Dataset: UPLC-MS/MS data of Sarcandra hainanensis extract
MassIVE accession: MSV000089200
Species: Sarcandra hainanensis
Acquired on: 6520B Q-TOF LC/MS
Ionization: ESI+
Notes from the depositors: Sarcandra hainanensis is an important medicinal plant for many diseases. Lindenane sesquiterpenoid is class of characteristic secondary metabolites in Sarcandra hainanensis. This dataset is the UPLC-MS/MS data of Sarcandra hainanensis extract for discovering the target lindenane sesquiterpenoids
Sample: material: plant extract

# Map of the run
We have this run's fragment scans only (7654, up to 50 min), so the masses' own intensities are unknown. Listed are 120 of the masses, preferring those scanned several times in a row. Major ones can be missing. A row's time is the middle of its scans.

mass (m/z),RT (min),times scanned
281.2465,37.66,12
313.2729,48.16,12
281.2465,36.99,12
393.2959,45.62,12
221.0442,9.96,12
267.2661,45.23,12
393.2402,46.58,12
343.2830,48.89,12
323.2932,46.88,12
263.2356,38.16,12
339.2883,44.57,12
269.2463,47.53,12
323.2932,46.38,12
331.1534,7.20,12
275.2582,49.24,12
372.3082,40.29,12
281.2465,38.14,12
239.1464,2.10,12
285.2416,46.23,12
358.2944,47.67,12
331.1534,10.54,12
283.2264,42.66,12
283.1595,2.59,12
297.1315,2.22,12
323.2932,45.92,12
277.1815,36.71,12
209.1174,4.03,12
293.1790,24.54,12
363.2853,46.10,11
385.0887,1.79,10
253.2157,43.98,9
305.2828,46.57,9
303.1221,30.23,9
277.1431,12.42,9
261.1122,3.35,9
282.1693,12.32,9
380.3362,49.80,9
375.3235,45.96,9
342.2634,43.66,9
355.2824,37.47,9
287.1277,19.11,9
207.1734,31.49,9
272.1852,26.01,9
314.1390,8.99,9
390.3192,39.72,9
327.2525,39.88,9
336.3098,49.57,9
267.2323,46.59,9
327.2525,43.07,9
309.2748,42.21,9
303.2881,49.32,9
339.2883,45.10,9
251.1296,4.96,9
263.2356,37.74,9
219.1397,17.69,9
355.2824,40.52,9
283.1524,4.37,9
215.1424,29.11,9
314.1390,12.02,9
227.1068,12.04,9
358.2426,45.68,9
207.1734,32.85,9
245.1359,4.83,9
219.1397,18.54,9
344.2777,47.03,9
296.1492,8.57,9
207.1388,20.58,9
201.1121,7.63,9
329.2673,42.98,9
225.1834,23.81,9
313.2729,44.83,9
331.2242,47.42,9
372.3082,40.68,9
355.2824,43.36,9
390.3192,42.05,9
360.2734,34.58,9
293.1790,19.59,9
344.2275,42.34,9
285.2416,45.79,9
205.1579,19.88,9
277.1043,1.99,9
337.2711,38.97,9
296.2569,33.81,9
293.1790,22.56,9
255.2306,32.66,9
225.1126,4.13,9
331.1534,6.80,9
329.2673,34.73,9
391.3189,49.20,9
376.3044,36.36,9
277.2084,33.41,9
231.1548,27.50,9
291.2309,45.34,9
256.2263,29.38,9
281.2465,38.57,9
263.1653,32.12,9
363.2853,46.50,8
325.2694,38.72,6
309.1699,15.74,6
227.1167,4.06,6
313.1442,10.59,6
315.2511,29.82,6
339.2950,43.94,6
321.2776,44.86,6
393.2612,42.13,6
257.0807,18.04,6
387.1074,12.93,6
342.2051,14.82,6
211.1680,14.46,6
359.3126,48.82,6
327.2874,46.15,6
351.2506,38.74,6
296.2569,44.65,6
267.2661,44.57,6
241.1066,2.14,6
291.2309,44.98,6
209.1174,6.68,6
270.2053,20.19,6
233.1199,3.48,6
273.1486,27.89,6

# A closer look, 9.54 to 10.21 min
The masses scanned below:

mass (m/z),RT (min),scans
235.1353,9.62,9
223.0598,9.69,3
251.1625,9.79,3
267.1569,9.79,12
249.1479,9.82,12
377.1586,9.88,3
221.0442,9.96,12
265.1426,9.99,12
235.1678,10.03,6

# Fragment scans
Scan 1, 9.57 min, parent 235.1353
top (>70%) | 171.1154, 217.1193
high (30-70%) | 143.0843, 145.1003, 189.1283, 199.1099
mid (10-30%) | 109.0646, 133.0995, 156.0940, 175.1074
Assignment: Unassigned.

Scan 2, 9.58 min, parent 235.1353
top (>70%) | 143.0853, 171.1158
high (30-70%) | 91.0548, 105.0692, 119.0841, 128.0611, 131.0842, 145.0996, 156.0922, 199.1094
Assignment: No annotation.

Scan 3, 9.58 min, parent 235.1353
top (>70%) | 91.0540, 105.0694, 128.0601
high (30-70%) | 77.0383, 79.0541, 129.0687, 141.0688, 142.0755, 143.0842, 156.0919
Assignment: Tentative formulas, best first: C11H23O3S+ 0.17.

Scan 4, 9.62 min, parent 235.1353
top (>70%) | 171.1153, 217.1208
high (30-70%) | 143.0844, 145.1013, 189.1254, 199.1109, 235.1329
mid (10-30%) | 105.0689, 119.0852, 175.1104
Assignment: No confident match or formula.

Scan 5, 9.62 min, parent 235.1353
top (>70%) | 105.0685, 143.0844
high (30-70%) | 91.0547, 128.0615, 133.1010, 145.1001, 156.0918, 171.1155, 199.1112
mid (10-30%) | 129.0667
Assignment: By mass alone: 91.0547 C7H7+. Often a marker: 91.0547 (benzyl or tropylium); isomers are possible.

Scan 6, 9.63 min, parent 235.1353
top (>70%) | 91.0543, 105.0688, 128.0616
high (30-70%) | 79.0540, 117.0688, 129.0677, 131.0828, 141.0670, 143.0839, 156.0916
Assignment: Tentative formulas, best first: C11H23O3S+ 0.23.

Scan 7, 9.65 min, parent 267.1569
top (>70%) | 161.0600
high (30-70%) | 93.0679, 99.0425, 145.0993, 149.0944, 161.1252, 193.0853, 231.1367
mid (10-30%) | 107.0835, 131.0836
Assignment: Fragments: 231.1367 C15H19O2+, 193.0853 C11H13O3+, 149.0944 C10H13O+, 99.0425 C5H7O2+. The ion is C15H23O4+. Some main peaks are unassigned, so the spectrum may be mixed.

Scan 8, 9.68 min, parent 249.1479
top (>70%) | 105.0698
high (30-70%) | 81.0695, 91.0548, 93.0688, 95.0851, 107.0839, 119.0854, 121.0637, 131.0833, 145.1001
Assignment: The ion is C15H21O3+. Estimated probability 1.00. Likely class: Prenol lipids.

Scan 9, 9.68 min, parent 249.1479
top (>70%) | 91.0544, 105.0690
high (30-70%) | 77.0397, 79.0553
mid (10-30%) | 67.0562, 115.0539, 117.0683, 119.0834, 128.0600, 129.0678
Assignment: Fragments: 105.0690 C8H9+, 91.0544 C7H7+, 79.0553 C6H7+, 77.0397 C6H5+. The ion is C15H21O3+. Estimated probability 1.00.

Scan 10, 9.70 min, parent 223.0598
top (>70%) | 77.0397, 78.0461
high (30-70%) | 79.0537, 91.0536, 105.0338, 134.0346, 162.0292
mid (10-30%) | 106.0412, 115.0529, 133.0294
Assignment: [M+H]+ of C11H10O5; a weak lead is Fraxidin, COc1cc2ccc(=O)oc2c(O)c1OC or something close to it. Estimated probability 0.63. Likely class: Coumarins and derivatives.
Chance of each structure for C11H10O5 [M+H]+:
  Fraxidin, COc1cc2ccc(=O)oc2c(O)c1OC, p=0.06
  Isofraxidin, COc1cc2ccc(=O)oc2c(OC)c1O, p=0.06
  none of these, p=0.88

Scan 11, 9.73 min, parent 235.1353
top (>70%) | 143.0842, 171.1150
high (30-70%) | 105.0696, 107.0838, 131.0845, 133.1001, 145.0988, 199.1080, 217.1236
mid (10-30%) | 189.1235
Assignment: Losses from the precursor: H2O to 217.1236.

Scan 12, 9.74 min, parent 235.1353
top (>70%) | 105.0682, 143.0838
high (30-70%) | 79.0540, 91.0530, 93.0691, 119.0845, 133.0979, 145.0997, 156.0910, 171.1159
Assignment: Unknown.

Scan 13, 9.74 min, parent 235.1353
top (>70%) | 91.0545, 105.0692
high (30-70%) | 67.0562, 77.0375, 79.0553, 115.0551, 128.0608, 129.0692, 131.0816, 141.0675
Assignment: Tentative formulas, best first: C11H23O3S+ 0.33. By mass alone: 91.0545 C7H7+, 79.0553 C6H7+. Often a marker: 91.0545 (benzyl or tropylium); isomers are possible.

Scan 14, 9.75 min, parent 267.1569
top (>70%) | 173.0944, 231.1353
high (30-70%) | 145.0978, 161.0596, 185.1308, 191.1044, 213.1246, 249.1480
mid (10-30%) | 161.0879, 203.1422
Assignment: The ion is C15H23O4+. Estimated probability 1.00. Likely class: Prenol lipids.

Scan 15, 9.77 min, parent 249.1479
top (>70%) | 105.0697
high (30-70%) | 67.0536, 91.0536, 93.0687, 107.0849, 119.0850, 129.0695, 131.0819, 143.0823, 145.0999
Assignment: The ion is C15H21O3+. Estimated probability 1.00. Likely class: Prenol lipids.

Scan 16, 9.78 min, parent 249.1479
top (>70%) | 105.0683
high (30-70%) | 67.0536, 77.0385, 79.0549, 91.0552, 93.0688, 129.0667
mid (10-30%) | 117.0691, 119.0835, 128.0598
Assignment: The ion is C15H21O3+. Estimated probability 1.00. Likely class: Prenol lipids.

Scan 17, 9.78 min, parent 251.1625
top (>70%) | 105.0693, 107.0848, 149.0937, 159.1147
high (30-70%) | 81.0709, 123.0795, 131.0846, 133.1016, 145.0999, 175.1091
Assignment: Ion C15H23O3+, likely [M+H]+ of C15H22O3; structure open. Estimated probability 0.91.

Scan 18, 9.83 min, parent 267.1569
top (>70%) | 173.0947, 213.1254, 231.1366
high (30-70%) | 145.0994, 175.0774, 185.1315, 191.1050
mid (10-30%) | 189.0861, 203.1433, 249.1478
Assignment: [M+H]+ of C15H22O4; best candidate, uncertain: CC1=C2CC3C(CCC3(C)O)C(C)(O)CC2OC1=O. A better scan would help confirm this. Estimated probability 0.50.
Chance of each structure for C15H22O4 [M+H]+:
  CC1=C2CC3C(CCC3(C)O)C(C)(O)CC2OC1=O, p=0.50
  Deoxyartemisinin, CC1CCC2C(C)C(=O)OC3OC4(C)CCC1C32O4, p=0.04
  none of these, p=0.46

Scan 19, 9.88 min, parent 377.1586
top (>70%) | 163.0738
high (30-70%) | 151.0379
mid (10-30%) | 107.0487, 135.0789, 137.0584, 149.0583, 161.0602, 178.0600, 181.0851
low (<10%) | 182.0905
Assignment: Ion C20H25O7+, likely [M+H]+ of C20H24O7; structure open. Estimated probability 0.90.
Chance of each structure for C20H24O7 [M+H]+:
  COc1cc(C(=O)C(CO)Oc2ccc(CCCO)cc2OC)ccc1O (in silico), p=0.14
  none of these, p=0.86

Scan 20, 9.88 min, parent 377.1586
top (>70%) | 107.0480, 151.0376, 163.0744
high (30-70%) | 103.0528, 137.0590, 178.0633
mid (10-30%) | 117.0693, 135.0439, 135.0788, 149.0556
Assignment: Fragment formulas: 163.0744 C10H11O2+, 151.0376 C8H7O3+, 107.0480 C7H7O+. Ion C20H25O7+, likely [M+H]+ of C20H24O7; structure open. Estimated probability 0.87.
Chance of each structure for C20H24O7 [M+H]+:
  COc1cc(C(=O)C(CO)Oc2ccc(CCCO)cc2OC)ccc1O (in silico), p=0.14
  none of these, p=0.86

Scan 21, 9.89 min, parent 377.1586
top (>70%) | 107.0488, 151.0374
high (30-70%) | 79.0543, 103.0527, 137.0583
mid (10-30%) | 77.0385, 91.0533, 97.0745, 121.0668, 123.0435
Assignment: Ion C20H25O7+, likely [M+H]+ of C20H24O7; structure open. Estimated probability 0.91.

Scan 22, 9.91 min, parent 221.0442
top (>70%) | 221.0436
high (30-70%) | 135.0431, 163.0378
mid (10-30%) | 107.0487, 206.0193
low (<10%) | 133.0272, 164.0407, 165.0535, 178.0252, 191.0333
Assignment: Ion C11H9O5+, likely [M+H]+ of C11H8O5; structure open. Estimated probability 0.93.
Chance of each structure for C11H8O5 [M+H]+:
  COc1cc2ccc(=O)oc2c2c1OCO2, p=0.15
  4-methoxy-[1,3]dioxolo[4,5-f]chromen-7-one, COc1cc2oc(=O)ccc2c2c1OCO2, p=0.09
  5-methoxy-[1,3]dioxolo[4,5-h]chromen-8-one, COc1cc2c(c3oc(=O)ccc13)OCO2, p=0.04
  none of these, p=0.72

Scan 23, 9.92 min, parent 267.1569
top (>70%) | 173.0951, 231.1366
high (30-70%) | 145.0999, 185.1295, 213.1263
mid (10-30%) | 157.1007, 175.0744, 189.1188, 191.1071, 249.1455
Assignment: [M+H]+ of C15H22O4; best candidate, uncertain: CC1=C2CC3C(CCC3(C)O)C(C)(O)CC2OC1=O. Estimated probability 0.55. Likely class: Prenol lipids.
Chance of each structure for C15H22O4 [M+H]+:
  CC1=C2CC3C(CCC3(C)O)C(C)(O)CC2OC1=O, p=0.55
  Deoxyartemisinin, CC1CCC2C(C)C(=O)OC3OC4(C)CCC1C32O4, p=0.05
  none of these, p=0.40

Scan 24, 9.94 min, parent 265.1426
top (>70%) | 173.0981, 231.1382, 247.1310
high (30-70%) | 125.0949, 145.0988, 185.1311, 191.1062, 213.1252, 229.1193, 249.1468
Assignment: Assigned ions: 247.1310 C15H19O3+, 229.1193 C15H17O2+, 191.1062 C12H15O2+, 185.1311 C14H17+. The ion is C15H21O4+.

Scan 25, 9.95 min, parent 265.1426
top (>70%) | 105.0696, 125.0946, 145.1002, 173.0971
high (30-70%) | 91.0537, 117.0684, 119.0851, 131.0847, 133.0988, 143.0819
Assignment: Assigned ions: 125.0946 C8H13O+, 119.0851 C9H11+, 117.0684 C9H9+, 105.0696 C8H9+, 91.0537 C7H7+. Ion C15H21O4+, likely [M+H]+ of C15H20O4; structure open. Estimated probability 0.82. Likely class: Prenol lipids.

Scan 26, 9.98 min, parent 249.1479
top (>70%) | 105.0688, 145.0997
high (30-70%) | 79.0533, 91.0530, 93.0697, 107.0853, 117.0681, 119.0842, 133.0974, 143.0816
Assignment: Fragment formulas: 119.0842 C9H11+, 105.0688 C8H9+, 93.0697 C7H9+, 79.0533 C6H7+. The ion is C15H21O3+. Estimated probability 1.00. Likely class: Prenol lipids.

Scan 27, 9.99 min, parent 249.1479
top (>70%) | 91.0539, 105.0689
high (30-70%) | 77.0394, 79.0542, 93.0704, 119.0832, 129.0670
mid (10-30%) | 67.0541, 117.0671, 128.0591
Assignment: Peaks explained: 105.0689 C8H9+, 91.0539 C7H7+, 79.0542 C6H7+, 77.0394 C6H5+. Ion C15H21O3+, likely [M+H]+ of C15H20O3; structure open. Estimated probability 0.94. Likely class: Prenol lipids.

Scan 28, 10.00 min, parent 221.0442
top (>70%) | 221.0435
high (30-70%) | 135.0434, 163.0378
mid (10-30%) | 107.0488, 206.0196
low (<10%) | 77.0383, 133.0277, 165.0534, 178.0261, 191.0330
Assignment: Fragments: 191.0330 C10H7O4+, 165.0534 C9H9O3+, 163.0378 C9H7O3+, 135.0434 C8H7O2+, 133.0277 C8H5O2+, 107.0488 C7H7O+. Ion C11H9O5+, likely [M+H]+ of C11H8O5; structure open. Estimated probability 0.92.
Chance of each structure for C11H8O5 [M+H]+:
  COc1cc2ccc(=O)oc2c2c1OCO2, p=0.15
  4-methoxy-[1,3]dioxolo[4,5-f]chromen-7-one, COc1cc2oc(=O)ccc2c2c1OCO2, p=0.09
  5-methoxy-[1,3]dioxolo[4,5-h]chromen-8-one, COc1cc2c(c3oc(=O)ccc13)OCO2, p=0.04
  none of these, p=0.72

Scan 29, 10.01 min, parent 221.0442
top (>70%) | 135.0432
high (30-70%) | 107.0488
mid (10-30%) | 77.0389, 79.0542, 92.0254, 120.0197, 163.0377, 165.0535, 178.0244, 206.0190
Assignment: Ion C11H9O5+, likely [M+H]+ of C11H8O5; structure open. Estimated probability 0.96.
Chance of each structure for C11H8O5 [M+H]+:
  COc1cc2ccc(=O)oc2c2c1OCO2, p=0.26
  5-methoxy-[1,3]dioxolo[4,5-h]chromen-8-one, COc1cc2c(c3oc(=O)ccc13)OCO2, p=0.12
  8-Methoxy-6,7-methylenedioxycoumarin, COc1c2c(cc3ccc(=O)oc13)OCO2, p=0.09
  4-methoxy-[1,3]dioxolo[4,5-f]chromen-7-one, COc1cc2oc(=O)ccc2c2c1OCO2, p=0.05
  none of these, p=0.48

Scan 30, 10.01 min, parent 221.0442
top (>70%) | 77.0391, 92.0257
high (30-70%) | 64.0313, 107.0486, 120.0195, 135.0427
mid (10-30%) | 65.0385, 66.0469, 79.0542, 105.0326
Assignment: Ion C11H9O5+, likely [M+H]+ of C11H8O5; structure open. Estimated probability 0.96.
Chance of each structure for C11H8O5 [M+H]+:
  COc1cc2ccc(=O)oc2c2c1OCO2, p=0.26
  5-methoxy-[1,3]dioxolo[4,5-h]chromen-8-one, COc1cc2c(c3oc(=O)ccc13)OCO2, p=0.12
  8-Methoxy-6,7-methylenedioxycoumarin, COc1c2c(cc3ccc(=O)oc13)OCO2, p=0.09
  4-methoxy-[1,3]dioxolo[4,5-f]chromen-7-one, COc1cc2oc(=O)ccc2c2c1OCO2, p=0.05
  none of these, p=0.48

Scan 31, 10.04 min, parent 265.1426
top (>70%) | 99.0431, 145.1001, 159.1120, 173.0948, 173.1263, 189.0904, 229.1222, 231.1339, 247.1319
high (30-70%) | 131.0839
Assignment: The ion is C15H21O4+. Estimated probability 1.00. Likely class: Prenol lipids.

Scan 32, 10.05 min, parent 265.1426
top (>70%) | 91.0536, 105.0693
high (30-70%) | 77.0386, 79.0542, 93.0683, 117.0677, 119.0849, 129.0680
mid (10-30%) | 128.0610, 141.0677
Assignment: Ion C15H21O4+, likely [M+H]+ of C15H20O4; structure open. Estimated probability 0.97. Likely class: Prenol lipids.
Chance of each structure for C15H20O4 [M+H]+:
  C=C1C(=O)OCC1CC=C(C)CC1CC(C)C(=O)O1, p=0.28
  none of these, p=0.72

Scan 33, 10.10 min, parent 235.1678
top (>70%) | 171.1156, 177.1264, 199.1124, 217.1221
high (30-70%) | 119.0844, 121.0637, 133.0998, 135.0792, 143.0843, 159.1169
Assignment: Fragment formulas: 177.1264 C12H17O+, 171.1156 C13H15+, 121.0637 C8H9O+, 119.0844 C9H11+. The ion is C15H23O2+. Estimated probability 0.99.

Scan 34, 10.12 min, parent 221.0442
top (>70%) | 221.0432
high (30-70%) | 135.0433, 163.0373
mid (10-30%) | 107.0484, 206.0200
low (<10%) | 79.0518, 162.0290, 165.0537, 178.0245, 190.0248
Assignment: Fragment formulas: 165.0537 C9H9O3+, 163.0373 C9H7O3+, 135.0433 C8H7O2+, 107.0484 C7H7O+. Ion C11H9O5+, likely [M+H]+ of C11H8O5; structure open. Estimated probability 0.92.
Chance of each structure for C11H8O5 [M+H]+:
  COc1cc2ccc(=O)oc2c2c1OCO2, p=0.15
  4-methoxy-[1,3]dioxolo[4,5-f]chromen-7-one, COc1cc2oc(=O)ccc2c2c1OCO2, p=0.09
  5-methoxy-[1,3]dioxolo[4,5-h]chromen-8-one, COc1cc2c(c3oc(=O)ccc13)OCO2, p=0.04
  none of these, p=0.72

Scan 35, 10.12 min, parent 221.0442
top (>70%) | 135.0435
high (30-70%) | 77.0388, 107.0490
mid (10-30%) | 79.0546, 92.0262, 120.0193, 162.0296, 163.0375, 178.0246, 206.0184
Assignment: Ion C11H9O5+, likely [M+H]+ of C11H8O5; structure open. Estimated probability 0.95.
Chance of each structure for C11H8O5 [M+H]+:
  COc1cc2ccc(=O)oc2c2c1OCO2, p=0.26
  5-methoxy-[1,3]dioxolo[4,5-h]chromen-8-one, COc1cc2c(c3oc(=O)ccc13)OCO2, p=0.12
  8-Methoxy-6,7-methylenedioxycoumarin, COc1c2c(cc3ccc(=O)oc13)OCO2, p=0.09
  4-methoxy-[1,3]dioxolo[4,5-f]chromen-7-one, COc1cc2oc(=O)ccc2c2c1OCO2, p=0.05
  none of these, p=0.48

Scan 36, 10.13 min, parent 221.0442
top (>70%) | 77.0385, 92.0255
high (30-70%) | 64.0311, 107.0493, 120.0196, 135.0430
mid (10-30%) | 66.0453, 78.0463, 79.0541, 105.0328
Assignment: Peaks explained: 135.0430 C8H7O2+, 107.0493 C7H7O+, 105.0328 C7H5O+, 77.0385 C6H5+. Ion C11H9O5+, likely [M+H]+ of C11H8O5; structure open. Estimated probability 0.95.
Chance of each structure for C11H8O5 [M+H]+:
  COc1cc2ccc(=O)oc2c2c1OCO2, p=0.26
  5-methoxy-[1,3]dioxolo[4,5-h]chromen-8-one, COc1cc2c(c3oc(=O)ccc13)OCO2, p=0.12
  8-Methoxy-6,7-methylenedioxycoumarin, COc1c2c(cc3ccc(=O)oc13)OCO2, p=0.09
  4-methoxy-[1,3]dioxolo[4,5-f]chromen-7-one, COc1cc2oc(=O)ccc2c2c1OCO2, p=0.05
  none of these, p=0.48

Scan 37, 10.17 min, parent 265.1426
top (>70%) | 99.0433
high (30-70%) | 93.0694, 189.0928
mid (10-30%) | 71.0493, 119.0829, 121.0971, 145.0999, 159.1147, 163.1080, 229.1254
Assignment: Assigned product ions: 99.0433 C5H7O2+, 93.0694 C7H9+. The ion is C15H21O4+. Estimated probability 1.00.

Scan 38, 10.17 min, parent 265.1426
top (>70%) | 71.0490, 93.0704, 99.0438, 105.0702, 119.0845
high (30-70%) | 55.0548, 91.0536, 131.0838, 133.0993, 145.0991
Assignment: Ion C15H21O4+, likely [M+H]+ of C15H20O4; structure open. Estimated probability 0.79.

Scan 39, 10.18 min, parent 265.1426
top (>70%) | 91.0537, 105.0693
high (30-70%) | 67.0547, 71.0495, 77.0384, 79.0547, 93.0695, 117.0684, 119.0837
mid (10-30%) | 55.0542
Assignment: Ion C15H21O4+, likely [M+H]+ of C15H20O4; structure open. Estimated probability 0.97. Likely class: Prenol lipids.
Chance of each structure for C15H20O4 [M+H]+:
  C=C1C(=O)OCC1CC=C(C)CC1CC(C)C(=O)O1, p=0.28
  none of these, p=0.72

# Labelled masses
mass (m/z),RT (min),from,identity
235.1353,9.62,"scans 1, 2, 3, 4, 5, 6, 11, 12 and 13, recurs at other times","unknown (perhaps background, or a peak's tail)"
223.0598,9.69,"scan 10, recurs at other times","tentatively Fraxidin or an isomer, C11H10O5 [M+H]+ (perhaps background, or a peak's tail)"
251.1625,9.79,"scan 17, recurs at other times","probably C15H22O3 [M+H]+ (perhaps background, or a peak's tail)"
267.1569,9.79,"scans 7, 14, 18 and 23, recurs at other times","tentatively CC1=C2CC3C(CCC3(C)O)C(C)(O)CC2OC1=O, C15H22O4 [M+H]+ (perhaps background, or a peak's tail)"
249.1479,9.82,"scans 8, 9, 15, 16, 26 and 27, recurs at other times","probably C15H20O3 [M+H]+ (perhaps background, or a peak's tail)"
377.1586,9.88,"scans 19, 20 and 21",probably C20H24O7 [M+H]+
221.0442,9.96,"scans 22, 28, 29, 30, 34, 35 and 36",probably C11H8O5 [M+H]+
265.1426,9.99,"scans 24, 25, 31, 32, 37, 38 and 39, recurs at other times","probably C15H20O4 [M+H]+ (perhaps background, or a peak's tail)"
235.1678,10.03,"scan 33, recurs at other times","C15H23O2+ (perhaps background, or a peak's tail)"